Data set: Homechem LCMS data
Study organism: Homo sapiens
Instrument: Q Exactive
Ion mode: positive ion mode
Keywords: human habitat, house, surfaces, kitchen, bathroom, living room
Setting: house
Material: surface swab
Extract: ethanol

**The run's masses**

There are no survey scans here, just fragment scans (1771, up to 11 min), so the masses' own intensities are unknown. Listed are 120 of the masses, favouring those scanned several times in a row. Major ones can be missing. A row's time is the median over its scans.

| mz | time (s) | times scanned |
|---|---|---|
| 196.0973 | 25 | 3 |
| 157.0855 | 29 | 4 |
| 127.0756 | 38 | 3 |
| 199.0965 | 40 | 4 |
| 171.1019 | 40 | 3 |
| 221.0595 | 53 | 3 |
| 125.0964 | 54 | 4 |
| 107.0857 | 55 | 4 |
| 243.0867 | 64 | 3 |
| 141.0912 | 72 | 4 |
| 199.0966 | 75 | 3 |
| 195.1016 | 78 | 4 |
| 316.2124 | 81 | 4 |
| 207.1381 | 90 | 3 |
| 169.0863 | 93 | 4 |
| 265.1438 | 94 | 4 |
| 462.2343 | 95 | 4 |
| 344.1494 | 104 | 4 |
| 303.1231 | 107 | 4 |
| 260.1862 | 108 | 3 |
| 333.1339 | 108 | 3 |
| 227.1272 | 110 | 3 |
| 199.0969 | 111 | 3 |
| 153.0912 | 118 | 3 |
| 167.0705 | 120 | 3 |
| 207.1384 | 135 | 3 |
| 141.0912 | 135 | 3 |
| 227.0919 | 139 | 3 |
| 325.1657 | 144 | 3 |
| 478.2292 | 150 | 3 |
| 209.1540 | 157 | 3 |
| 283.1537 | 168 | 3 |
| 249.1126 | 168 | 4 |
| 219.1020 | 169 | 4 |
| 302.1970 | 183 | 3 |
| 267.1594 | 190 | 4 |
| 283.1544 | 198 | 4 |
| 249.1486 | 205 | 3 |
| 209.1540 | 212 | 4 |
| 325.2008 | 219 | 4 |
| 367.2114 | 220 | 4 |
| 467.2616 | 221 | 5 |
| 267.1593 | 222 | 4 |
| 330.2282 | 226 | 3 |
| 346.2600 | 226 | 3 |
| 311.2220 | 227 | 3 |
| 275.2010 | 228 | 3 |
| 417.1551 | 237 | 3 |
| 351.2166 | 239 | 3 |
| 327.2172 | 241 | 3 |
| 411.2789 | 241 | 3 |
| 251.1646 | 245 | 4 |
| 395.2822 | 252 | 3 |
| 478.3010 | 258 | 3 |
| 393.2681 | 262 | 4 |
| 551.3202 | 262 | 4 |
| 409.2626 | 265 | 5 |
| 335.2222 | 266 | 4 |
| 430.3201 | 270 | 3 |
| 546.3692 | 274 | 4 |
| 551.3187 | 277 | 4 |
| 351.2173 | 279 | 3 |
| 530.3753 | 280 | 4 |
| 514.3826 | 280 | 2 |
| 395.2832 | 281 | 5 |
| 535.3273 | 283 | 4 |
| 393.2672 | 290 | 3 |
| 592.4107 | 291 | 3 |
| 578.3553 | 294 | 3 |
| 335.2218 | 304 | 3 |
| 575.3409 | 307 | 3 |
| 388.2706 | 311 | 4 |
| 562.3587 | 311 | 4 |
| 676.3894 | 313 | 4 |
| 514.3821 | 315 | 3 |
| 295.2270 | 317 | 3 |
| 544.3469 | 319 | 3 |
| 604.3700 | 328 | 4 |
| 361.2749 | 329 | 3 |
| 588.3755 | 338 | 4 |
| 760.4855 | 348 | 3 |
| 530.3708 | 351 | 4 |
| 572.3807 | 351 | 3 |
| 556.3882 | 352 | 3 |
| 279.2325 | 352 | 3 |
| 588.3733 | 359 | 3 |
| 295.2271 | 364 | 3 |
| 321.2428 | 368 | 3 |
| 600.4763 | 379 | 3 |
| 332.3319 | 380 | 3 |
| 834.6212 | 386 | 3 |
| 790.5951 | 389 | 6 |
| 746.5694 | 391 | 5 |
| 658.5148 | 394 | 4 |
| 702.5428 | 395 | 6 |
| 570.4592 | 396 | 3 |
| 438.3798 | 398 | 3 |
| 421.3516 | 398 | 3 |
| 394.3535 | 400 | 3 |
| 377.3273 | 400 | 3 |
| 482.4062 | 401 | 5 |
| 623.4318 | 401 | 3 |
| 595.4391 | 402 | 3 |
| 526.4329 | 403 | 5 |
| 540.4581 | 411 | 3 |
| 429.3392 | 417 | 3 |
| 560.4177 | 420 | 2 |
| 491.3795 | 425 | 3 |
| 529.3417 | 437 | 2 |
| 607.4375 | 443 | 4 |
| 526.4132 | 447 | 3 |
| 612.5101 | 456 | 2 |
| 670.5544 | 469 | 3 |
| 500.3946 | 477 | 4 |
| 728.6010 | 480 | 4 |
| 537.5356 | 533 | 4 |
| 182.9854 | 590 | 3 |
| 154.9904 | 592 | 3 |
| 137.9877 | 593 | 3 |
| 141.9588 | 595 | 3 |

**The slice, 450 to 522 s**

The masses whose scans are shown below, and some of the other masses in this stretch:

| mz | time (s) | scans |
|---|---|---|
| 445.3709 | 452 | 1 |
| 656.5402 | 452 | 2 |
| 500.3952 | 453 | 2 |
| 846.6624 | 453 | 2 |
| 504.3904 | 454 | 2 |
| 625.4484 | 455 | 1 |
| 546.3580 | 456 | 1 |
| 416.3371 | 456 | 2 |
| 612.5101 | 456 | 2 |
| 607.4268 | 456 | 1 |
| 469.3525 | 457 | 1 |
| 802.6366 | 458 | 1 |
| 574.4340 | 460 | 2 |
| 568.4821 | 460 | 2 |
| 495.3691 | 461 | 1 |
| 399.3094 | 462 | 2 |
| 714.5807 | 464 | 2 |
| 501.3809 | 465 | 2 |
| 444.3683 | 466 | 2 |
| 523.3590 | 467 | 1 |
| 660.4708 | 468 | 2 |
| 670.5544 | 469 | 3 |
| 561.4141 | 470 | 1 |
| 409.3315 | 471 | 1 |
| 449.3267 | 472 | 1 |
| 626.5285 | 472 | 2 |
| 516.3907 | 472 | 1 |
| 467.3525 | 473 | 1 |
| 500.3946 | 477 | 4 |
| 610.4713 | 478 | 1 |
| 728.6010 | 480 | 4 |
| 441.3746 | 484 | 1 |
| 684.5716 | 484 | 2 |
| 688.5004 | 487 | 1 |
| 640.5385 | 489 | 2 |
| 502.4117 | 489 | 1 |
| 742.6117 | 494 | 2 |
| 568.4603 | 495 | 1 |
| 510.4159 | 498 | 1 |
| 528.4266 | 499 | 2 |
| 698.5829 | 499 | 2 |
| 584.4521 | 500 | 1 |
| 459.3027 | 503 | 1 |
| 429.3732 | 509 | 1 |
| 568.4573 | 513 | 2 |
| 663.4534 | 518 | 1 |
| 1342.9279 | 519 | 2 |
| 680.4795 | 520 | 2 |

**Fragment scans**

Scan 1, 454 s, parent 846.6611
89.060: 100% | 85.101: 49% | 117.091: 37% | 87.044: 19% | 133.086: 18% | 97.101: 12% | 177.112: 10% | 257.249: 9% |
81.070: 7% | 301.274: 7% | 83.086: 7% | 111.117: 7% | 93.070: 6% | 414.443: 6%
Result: Low-mass fragments fit 117.091 C6H13O2+, 111.117 C8H15+, 97.101 C7H13+, 93.070 C7H9+, 89.060 C4H9O2+, 87.044 C4H7O2+, 85.101 C6H13+, 83.086 C6H11+, 81.070 C6H9+. Commonly read as 89.060 (polyethylene glycol unit), though other structures fit. Formula: undetermined. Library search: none.

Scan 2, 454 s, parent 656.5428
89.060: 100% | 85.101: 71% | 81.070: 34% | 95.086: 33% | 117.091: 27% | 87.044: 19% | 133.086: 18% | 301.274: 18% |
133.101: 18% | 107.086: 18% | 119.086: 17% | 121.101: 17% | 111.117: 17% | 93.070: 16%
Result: Low-mass fragments fit 119.086 C9H11+, 117.091 C6H13O2+, 111.117 C8H15+, 107.086 C8H11+, 95.086 C7H11+, 93.070 C7H9+, 89.060 C4H9O2+, 87.044 C4H7O2+, 85.101 C6H13+, 81.070 C6H9+. Commonly read as 89.060 (polyethylene glycol unit), though other structures fit. Formula: undetermined. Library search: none.

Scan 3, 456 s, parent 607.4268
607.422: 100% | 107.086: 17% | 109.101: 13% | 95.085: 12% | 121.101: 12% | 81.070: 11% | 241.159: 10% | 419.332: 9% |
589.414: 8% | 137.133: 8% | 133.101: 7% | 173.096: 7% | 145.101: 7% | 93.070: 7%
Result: Low-mass fragments fit 137.133 C10H17+, 109.101 C8H13+, 107.086 C8H11+, 95.085 C7H11+, 93.070 C7H9+, 81.070 C6H9+. Formula candidates: C41H55N2O2+ 0.37. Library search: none.

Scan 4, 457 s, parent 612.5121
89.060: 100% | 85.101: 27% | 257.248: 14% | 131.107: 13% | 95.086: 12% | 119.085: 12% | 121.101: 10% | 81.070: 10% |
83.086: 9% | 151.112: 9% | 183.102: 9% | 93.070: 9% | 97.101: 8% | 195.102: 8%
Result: Low-mass fragments fit 151.112 C10H15O+, 131.107 C7H15O2+, 119.085 C9H11+, 97.101 C7H13+, 95.086 C7H11+, 93.070 C7H9+, 89.060 C4H9O2+, 85.101 C6H13+, 83.086 C6H11+, 81.070 C6H9+. Commonly read as 89.060 (polyethylene glycol unit), though other structures fit. Formula candidates: C36H71NO4P+ 0.24. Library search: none.

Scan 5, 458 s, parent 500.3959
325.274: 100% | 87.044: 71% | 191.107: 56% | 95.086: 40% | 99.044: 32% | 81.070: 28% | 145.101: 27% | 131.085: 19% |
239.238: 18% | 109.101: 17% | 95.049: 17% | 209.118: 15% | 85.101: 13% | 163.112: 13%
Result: Likely formula C28H50O6 ([M+NH4]+, ion C28H54NO6+).
Fragment ions:
- 325.274: C20H37O3+ loss of C8H17NO3
- 239.238: C16H31O+
- 209.118: C12H17O3+
- 191.107: C12H15O2+
- 163.112: C11H15O+
- 131.085: C10H11+
- 109.101: C8H13+
- 99.044: C5H7O2+
- 95.086: C7H11+
- 95.049: C6H7O+
- 87.044: C4H7O2+
- 85.101: C6H13+
- 81.070: C6H9+

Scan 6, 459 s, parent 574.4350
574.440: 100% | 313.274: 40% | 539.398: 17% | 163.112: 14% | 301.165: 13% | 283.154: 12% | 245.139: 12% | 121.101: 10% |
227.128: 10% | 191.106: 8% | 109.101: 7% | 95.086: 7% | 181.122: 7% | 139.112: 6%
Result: Losses from the precursor: H2O + NH3 to 539.398. Low-mass fragments fit 163.112 C11H15O+, 139.112 C9H15O+, 109.101 C8H13+, 95.086 C7H11+. Formula: undetermined. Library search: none.

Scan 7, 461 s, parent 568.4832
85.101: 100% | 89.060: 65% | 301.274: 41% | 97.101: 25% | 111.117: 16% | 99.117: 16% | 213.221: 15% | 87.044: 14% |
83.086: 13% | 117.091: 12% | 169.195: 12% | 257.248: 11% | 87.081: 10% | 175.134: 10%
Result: Low-mass fragments fit 169.195 C12H25+, 117.091 C6H13O2+, 111.117 C8H15+, 99.117 C7H15+, 97.101 C7H13+, 89.060 C4H9O2+, 87.081 C5H11O+, 87.044 C4H7O2+, 85.101 C6H13+, 83.086 C6H11+. Commonly read as 89.060 (polyethylene glycol unit), though other structures fit. Formula: undetermined. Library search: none.

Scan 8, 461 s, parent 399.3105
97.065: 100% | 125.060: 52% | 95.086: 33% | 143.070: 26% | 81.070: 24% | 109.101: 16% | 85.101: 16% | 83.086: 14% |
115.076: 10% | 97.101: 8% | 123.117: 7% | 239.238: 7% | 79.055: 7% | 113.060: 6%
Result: Tentative composition C23H43O5+.
Fragment ions:
- 239.238: C16H31O+ loss of C7H12O4
- 143.070: C7H11O3+
- 125.060: C7H9O2+
- 123.117: C9H15+
- 115.076: C6H11O2+
- 113.060: C6H9O2+
- 109.101: C8H13+
- 97.101: C7H13+
- 97.065: C6H9O+
- 95.086: C7H11+
- 85.101: C6H13+
- 83.086: C6H11+
- 81.070: C6H9+
- 79.055: C6H7+

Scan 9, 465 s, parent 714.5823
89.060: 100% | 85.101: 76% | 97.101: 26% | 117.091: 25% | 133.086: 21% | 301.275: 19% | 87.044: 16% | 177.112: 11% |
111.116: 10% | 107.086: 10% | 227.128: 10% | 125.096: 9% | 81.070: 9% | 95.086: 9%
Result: Low-mass fragments fit 117.091 C6H13O2+, 111.116 C8H15+, 107.086 C8H11+, 97.101 C7H13+, 95.086 C7H11+, 89.060 C4H9O2+, 87.044 C4H7O2+, 85.101 C6H13+, 81.070 C6H9+. Commonly read as 89.060 (polyethylene glycol unit), though other structures fit. Formula: undetermined. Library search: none.

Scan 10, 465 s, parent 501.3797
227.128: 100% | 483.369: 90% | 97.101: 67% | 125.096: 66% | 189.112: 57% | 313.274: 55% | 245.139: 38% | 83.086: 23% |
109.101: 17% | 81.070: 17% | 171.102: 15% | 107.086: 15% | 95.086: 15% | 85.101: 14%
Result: Tentative composition C28H53O7+.
Fragment ions:
- 483.369: C28H51O6+ loss of H2O
- 313.274: C19H37O3+ loss of C9H16O4
- 245.139: C12H21O5+
- 227.128: C12H19O4+
- 189.112: C9H17O4+
- 171.102: C9H15O3+
- 109.101: C8H13+
- 107.086: C8H11+
- 97.101: C7H13+
- 95.086: C7H11+
- 85.101: C6H13+
- 83.086: C6H11+
- 81.070: C6H9+

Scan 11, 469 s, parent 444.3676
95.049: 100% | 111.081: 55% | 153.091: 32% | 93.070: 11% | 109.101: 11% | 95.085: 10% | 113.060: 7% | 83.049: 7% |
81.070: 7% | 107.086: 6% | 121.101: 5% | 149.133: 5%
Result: Tentative composition C23H51NNaO5+. Another ion of the same compound would help confirm this.
Fragment ions:
- 153.091: C9H13O2+
- 149.133: C11H17+
- 113.060: C6H9O2+
- 111.081: C7H11O+
- 109.101: C8H13+
- 107.086: C8H11+
- 95.085: C7H11+
- 95.049: C6H7O+
- 93.070: C7H9+
- 83.049: C5H7O+
- 81.070: C6H9+

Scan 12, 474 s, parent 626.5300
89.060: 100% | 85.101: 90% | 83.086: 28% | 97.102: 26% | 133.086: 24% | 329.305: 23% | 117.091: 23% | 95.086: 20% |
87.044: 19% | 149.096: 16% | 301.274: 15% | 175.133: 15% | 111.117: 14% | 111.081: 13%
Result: Low-mass fragments fit 117.091 C6H13O2+, 111.117 C8H15+, 111.081 C7H11O+, 97.102 C7H13+, 95.086 C7H11+, 89.060 C4H9O2+, 87.044 C4H7O2+, 85.101 C6H13+, 83.086 C6H11+. Commonly read as 89.060 (polyethylene glycol unit), though other structures fit. Formula: undetermined. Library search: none.

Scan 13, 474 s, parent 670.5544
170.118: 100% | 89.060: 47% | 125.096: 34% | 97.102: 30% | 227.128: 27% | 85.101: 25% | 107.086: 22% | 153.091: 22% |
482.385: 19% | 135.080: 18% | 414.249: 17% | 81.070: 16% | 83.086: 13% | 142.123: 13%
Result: Low-mass fragments fit 170.118 C9H16NO2+, 142.123 C8H16NO+, 107.086 C8H11+, 97.102 C7H13+, 89.060 C4H9O2+, 85.101 C6H13+, 83.086 C6H11+, 81.070 C6H9+. Commonly read as 89.060 (polyethylene glycol unit), though other structures fit. Formula candidates: C39H77NO5P+ 0.48. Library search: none.

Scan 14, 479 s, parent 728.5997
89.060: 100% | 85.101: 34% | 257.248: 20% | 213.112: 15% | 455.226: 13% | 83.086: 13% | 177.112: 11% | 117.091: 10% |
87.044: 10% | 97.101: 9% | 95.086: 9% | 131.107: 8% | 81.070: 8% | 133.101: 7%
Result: Low-mass fragments fit 131.107 C7H15O2+, 117.091 C6H13O2+, 97.101 C7H13+, 95.086 C7H11+, 89.060 C4H9O2+, 87.044 C4H7O2+, 85.101 C6H13+, 83.086 C6H11+, 81.070 C6H9+. Commonly read as 89.060 (polyethylene glycol unit), though other structures fit. Formula candidates: C42H83NO6P+ 0.17. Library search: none.

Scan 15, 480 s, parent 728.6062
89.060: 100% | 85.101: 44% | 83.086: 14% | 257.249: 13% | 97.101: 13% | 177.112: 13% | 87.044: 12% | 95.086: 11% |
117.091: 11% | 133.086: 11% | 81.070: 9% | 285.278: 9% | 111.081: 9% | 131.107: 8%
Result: Low-mass fragments fit 131.107 C7H15O2+, 117.091 C6H13O2+, 111.081 C7H11O+, 97.101 C7H13+, 95.086 C7H11+, 89.060 C4H9O2+, 87.044 C4H7O2+, 85.101 C6H13+, 83.086 C6H11+, 81.070 C6H9+. Commonly read as 89.060 (polyethylene glycol unit), though other structures fit. Formula: undetermined. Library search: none.

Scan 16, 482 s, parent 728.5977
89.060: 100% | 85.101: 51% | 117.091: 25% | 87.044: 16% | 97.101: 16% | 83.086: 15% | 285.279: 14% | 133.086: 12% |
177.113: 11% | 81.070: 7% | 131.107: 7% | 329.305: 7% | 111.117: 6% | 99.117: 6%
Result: Low-mass fragments fit 131.107 C7H15O2+, 111.117 C8H15+, 99.117 C7H15+, 97.101 C7H13+, 89.060 C4H9O2+, 87.044 C4H7O2+, 85.101 C6H13+, 83.086 C6H11+, 81.070 C6H9+. Commonly read as 89.060 (polyethylene glycol unit), though other structures fit. Formula: undetermined. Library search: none.

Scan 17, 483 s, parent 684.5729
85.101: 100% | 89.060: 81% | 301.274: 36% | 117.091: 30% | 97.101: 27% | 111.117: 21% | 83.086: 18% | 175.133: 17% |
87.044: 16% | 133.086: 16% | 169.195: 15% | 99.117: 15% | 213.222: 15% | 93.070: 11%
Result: Low-mass fragments fit 169.195 C12H25+, 117.091 C6H13O2+, 111.117 C8H15+, 99.117 C7H15+, 97.101 C7H13+, 93.070 C7H9+, 89.060 C4H9O2+, 87.044 C4H7O2+, 85.101 C6H13+, 83.086 C6H11+. Commonly read as 89.060 (polyethylene glycol unit), though other structures fit. Formula: undetermined. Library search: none.

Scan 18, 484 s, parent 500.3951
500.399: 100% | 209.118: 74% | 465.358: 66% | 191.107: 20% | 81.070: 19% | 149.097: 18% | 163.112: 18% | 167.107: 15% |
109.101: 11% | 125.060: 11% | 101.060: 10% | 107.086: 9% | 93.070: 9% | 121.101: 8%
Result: Losses from the precursor: H2O + NH3 to 465.358. Formula candidates: C28H54NO6+ 0.90. Assuming C28H54NO6+: fragment formulas: 465.358 C28H49O5+, 209.118 C12H17O3+, 191.107 C12H15O2+, 167.107 C10H15O2+, 163.112 C11H15O+, 125.060 C7H9O2+, 109.101 C8H13+, 107.086 C8H11+, 101.060 C5H9O2+, 93.070 C7H9+, 81.070 C6H9+. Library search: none.

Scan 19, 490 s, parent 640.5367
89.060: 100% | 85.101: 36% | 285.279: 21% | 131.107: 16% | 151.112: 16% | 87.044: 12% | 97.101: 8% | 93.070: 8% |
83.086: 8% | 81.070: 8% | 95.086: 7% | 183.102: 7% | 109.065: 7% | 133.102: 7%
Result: [M+NH4]+ of C34H70O9; a weak lead is CCCCCCCCCCCCCCCOCC(C)OCC(C)OCC(C)OCCOCCOCCOCCOCCO or something close to it. Likely class: Organooxygen compounds. This scan alone may not settle the call.
Fragment ions:
- 285.279: C18H37O2+
- 183.102: C10H15O3+
- 151.112: C10H15O+
- 131.107: C7H15O2+
- 109.065: C7H9O+
- 97.101: C7H13+
- 95.086: C7H11+
- 93.070: C7H9+
- 87.044: C4H7O2+
- 85.101: C6H13+
- 83.086: C6H11+
- 81.070: C6H9+

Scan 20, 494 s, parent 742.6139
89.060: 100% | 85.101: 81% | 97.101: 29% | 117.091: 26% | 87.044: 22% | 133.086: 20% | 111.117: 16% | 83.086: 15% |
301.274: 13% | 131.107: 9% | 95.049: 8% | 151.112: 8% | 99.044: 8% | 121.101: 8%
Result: Low-mass fragments fit 151.112 C10H15O+, 131.107 C7H15O2+, 117.091 C6H13O2+, 111.117 C8H15+, 97.101 C7H13+, 95.049 C6H7O+, 89.060 C4H9O2+, 87.044 C4H7O2+, 85.101 C6H13+, 83.086 C6H11+. Commonly read as 89.060 (polyethylene glycol unit), though other structures fit. Formula: undetermined. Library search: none.

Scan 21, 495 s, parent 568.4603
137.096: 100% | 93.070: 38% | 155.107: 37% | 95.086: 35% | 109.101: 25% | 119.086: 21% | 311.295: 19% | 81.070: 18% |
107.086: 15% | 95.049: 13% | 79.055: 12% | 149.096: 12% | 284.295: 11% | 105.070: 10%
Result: Low-mass fragments fit 155.107 C9H15O2+, 137.096 C9H13O+, 119.086 C9H11+, 109.101 C8H13+, 107.086 C8H11+, 105.070 C8H9+, 95.086 C7H11+, 95.049 C6H7O+, 93.070 C7H9+, 81.070 C6H9+, 79.055 C6H7+. Formula candidates: C33H62NO6+ 0.46. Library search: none.

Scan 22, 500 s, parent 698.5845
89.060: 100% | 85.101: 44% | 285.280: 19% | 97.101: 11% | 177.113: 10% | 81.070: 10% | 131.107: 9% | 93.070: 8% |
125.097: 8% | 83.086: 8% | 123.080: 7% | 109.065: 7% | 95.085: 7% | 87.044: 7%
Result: Low-mass fragments fit 131.107 C7H15O2+, 109.065 C7H9O+, 97.101 C7H13+, 95.085 C7H11+, 93.070 C7H9+, 89.060 C4H9O2+, 87.044 C4H7O2+, 85.101 C6H13+, 83.086 C6H11+, 81.070 C6H9+. Commonly read as 89.060 (polyethylene glycol unit), though other structures fit. Formula candidates: C41H81NO5P+ 0.17. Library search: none.

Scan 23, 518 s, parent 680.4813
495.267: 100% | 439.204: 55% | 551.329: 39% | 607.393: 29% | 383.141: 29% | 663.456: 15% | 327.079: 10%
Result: [M+NH4]+ of C42H63O4P, probably Tris(2,4-di-tert-butylphenyl)phosphate, CC(C)(C)c1ccc(OP(=O)(Oc2ccc(C(C)(C)C)cc2C(C)(C)C)Oc2ccc(C(C)(C)C)cc2C(C)(C)C)c(C(C)(C)C)c1. Likely class: Organic phosphoric acids and derivatives.
Candidates for C42H63O4P [M+NH4]+, with the chance of each:
- Tris(2,4-di-tert-butylphenyl)phosphate, CC(C)(C)c1ccc(OP(=O)(Oc2ccc(C(C)(C)C)cc2C(C)(C)C)Oc2ccc(C(C)(C)C)cc2C(C)(C)C)c(C(C)(C)C)c1: 0.84
- other: 0.16
Fragment ions:
- 663.456: C42H64O4P+ loss of NH3
- 607.393: C38H56O4P+ loss of C4H11N
- 551.329: C34H48O4P+ loss of C8H19N
- 495.267: C30H40O4P+ loss of C12H27N
- 439.204: C26H32O4P+
- 383.141: C22H24O4P+
- 327.079: C18H16O4P+

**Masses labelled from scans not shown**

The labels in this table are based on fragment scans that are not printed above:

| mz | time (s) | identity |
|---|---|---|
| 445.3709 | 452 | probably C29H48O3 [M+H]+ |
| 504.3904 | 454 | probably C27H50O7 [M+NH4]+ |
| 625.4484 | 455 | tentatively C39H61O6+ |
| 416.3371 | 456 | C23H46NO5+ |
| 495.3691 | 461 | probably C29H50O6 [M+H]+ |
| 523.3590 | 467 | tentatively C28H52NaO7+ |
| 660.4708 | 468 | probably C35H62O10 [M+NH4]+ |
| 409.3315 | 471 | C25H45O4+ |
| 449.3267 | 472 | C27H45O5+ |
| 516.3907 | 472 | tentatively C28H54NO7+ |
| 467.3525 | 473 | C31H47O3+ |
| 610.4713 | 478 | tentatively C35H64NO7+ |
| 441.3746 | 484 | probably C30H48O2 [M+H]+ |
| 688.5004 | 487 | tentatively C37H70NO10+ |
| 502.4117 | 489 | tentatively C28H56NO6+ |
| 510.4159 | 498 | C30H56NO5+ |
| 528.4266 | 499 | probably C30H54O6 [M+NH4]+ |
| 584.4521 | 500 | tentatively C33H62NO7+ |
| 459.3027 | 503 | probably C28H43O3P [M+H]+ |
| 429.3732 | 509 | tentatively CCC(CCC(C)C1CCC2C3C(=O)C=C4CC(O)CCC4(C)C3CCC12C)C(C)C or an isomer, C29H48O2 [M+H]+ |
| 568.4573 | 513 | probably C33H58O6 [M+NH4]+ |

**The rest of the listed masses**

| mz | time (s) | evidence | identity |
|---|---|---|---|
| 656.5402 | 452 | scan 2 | unknown |
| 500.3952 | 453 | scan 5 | probably C28H50O6 [M+NH4]+ |
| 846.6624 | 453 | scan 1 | unknown |
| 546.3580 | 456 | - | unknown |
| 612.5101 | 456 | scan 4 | unknown |
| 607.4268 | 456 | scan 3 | unknown |
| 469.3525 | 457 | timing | probably [M+H-H2O]+ of the molecule that gives 504.3904 (C27H50O7) |
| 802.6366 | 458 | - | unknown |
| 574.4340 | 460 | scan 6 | unknown |
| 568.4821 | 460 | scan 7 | unknown |
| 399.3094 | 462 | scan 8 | tentatively C23H43O5+ |
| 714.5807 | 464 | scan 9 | unknown |
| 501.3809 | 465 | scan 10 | tentatively C28H53O7+ |
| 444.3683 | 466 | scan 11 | tentatively C23H51NNaO5+ |
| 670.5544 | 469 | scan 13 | unknown |
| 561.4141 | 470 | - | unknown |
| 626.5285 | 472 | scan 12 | unknown |
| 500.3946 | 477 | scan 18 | unknown |
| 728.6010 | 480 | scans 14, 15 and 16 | unknown |
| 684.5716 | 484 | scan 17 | unknown |
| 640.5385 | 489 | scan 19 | tentatively CCCCCCCCCCCCCCCOCC(C)OCC(C)OCC(C)OCCOCCOCCOCCOCCO or an isomer, C34H70O9 [M+NH4]+, usually a lab contaminant |
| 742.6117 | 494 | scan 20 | unknown |
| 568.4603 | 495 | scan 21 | unknown |
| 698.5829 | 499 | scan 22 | unknown |
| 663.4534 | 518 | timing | probably [M+H]+ of the molecule that gives 680.4795 (likely Tris(2,4-di-tert-butylphenyl)phosphate), usually a lab contaminant |
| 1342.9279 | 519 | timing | probably [2M+NH4]+ of the molecule that gives 680.4795 (likely Tris(2,4-di-tert-butylphenyl)phosphate), usually a lab contaminant |
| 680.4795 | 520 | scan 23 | likely Tris(2,4-di-tert-butylphenyl)phosphate, C42H63O4P [M+NH4]+, usually a lab contaminant |

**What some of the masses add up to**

- At 454 s, 2 masses probably come from one molecule, C27H50O7: 504.3904 [M+NH4]+ and 469.3525 [M+H-H2O]+.
- At 520 s, 3 masses probably come from one molecule, likely Tris(2,4-di-tert-butylphenyl)phosphate (C42H63O4P), usually a lab contaminant: 680.4795 [M+NH4]+, 663.4534 [M+H]+ and 1342.9279 [2M+NH4]+.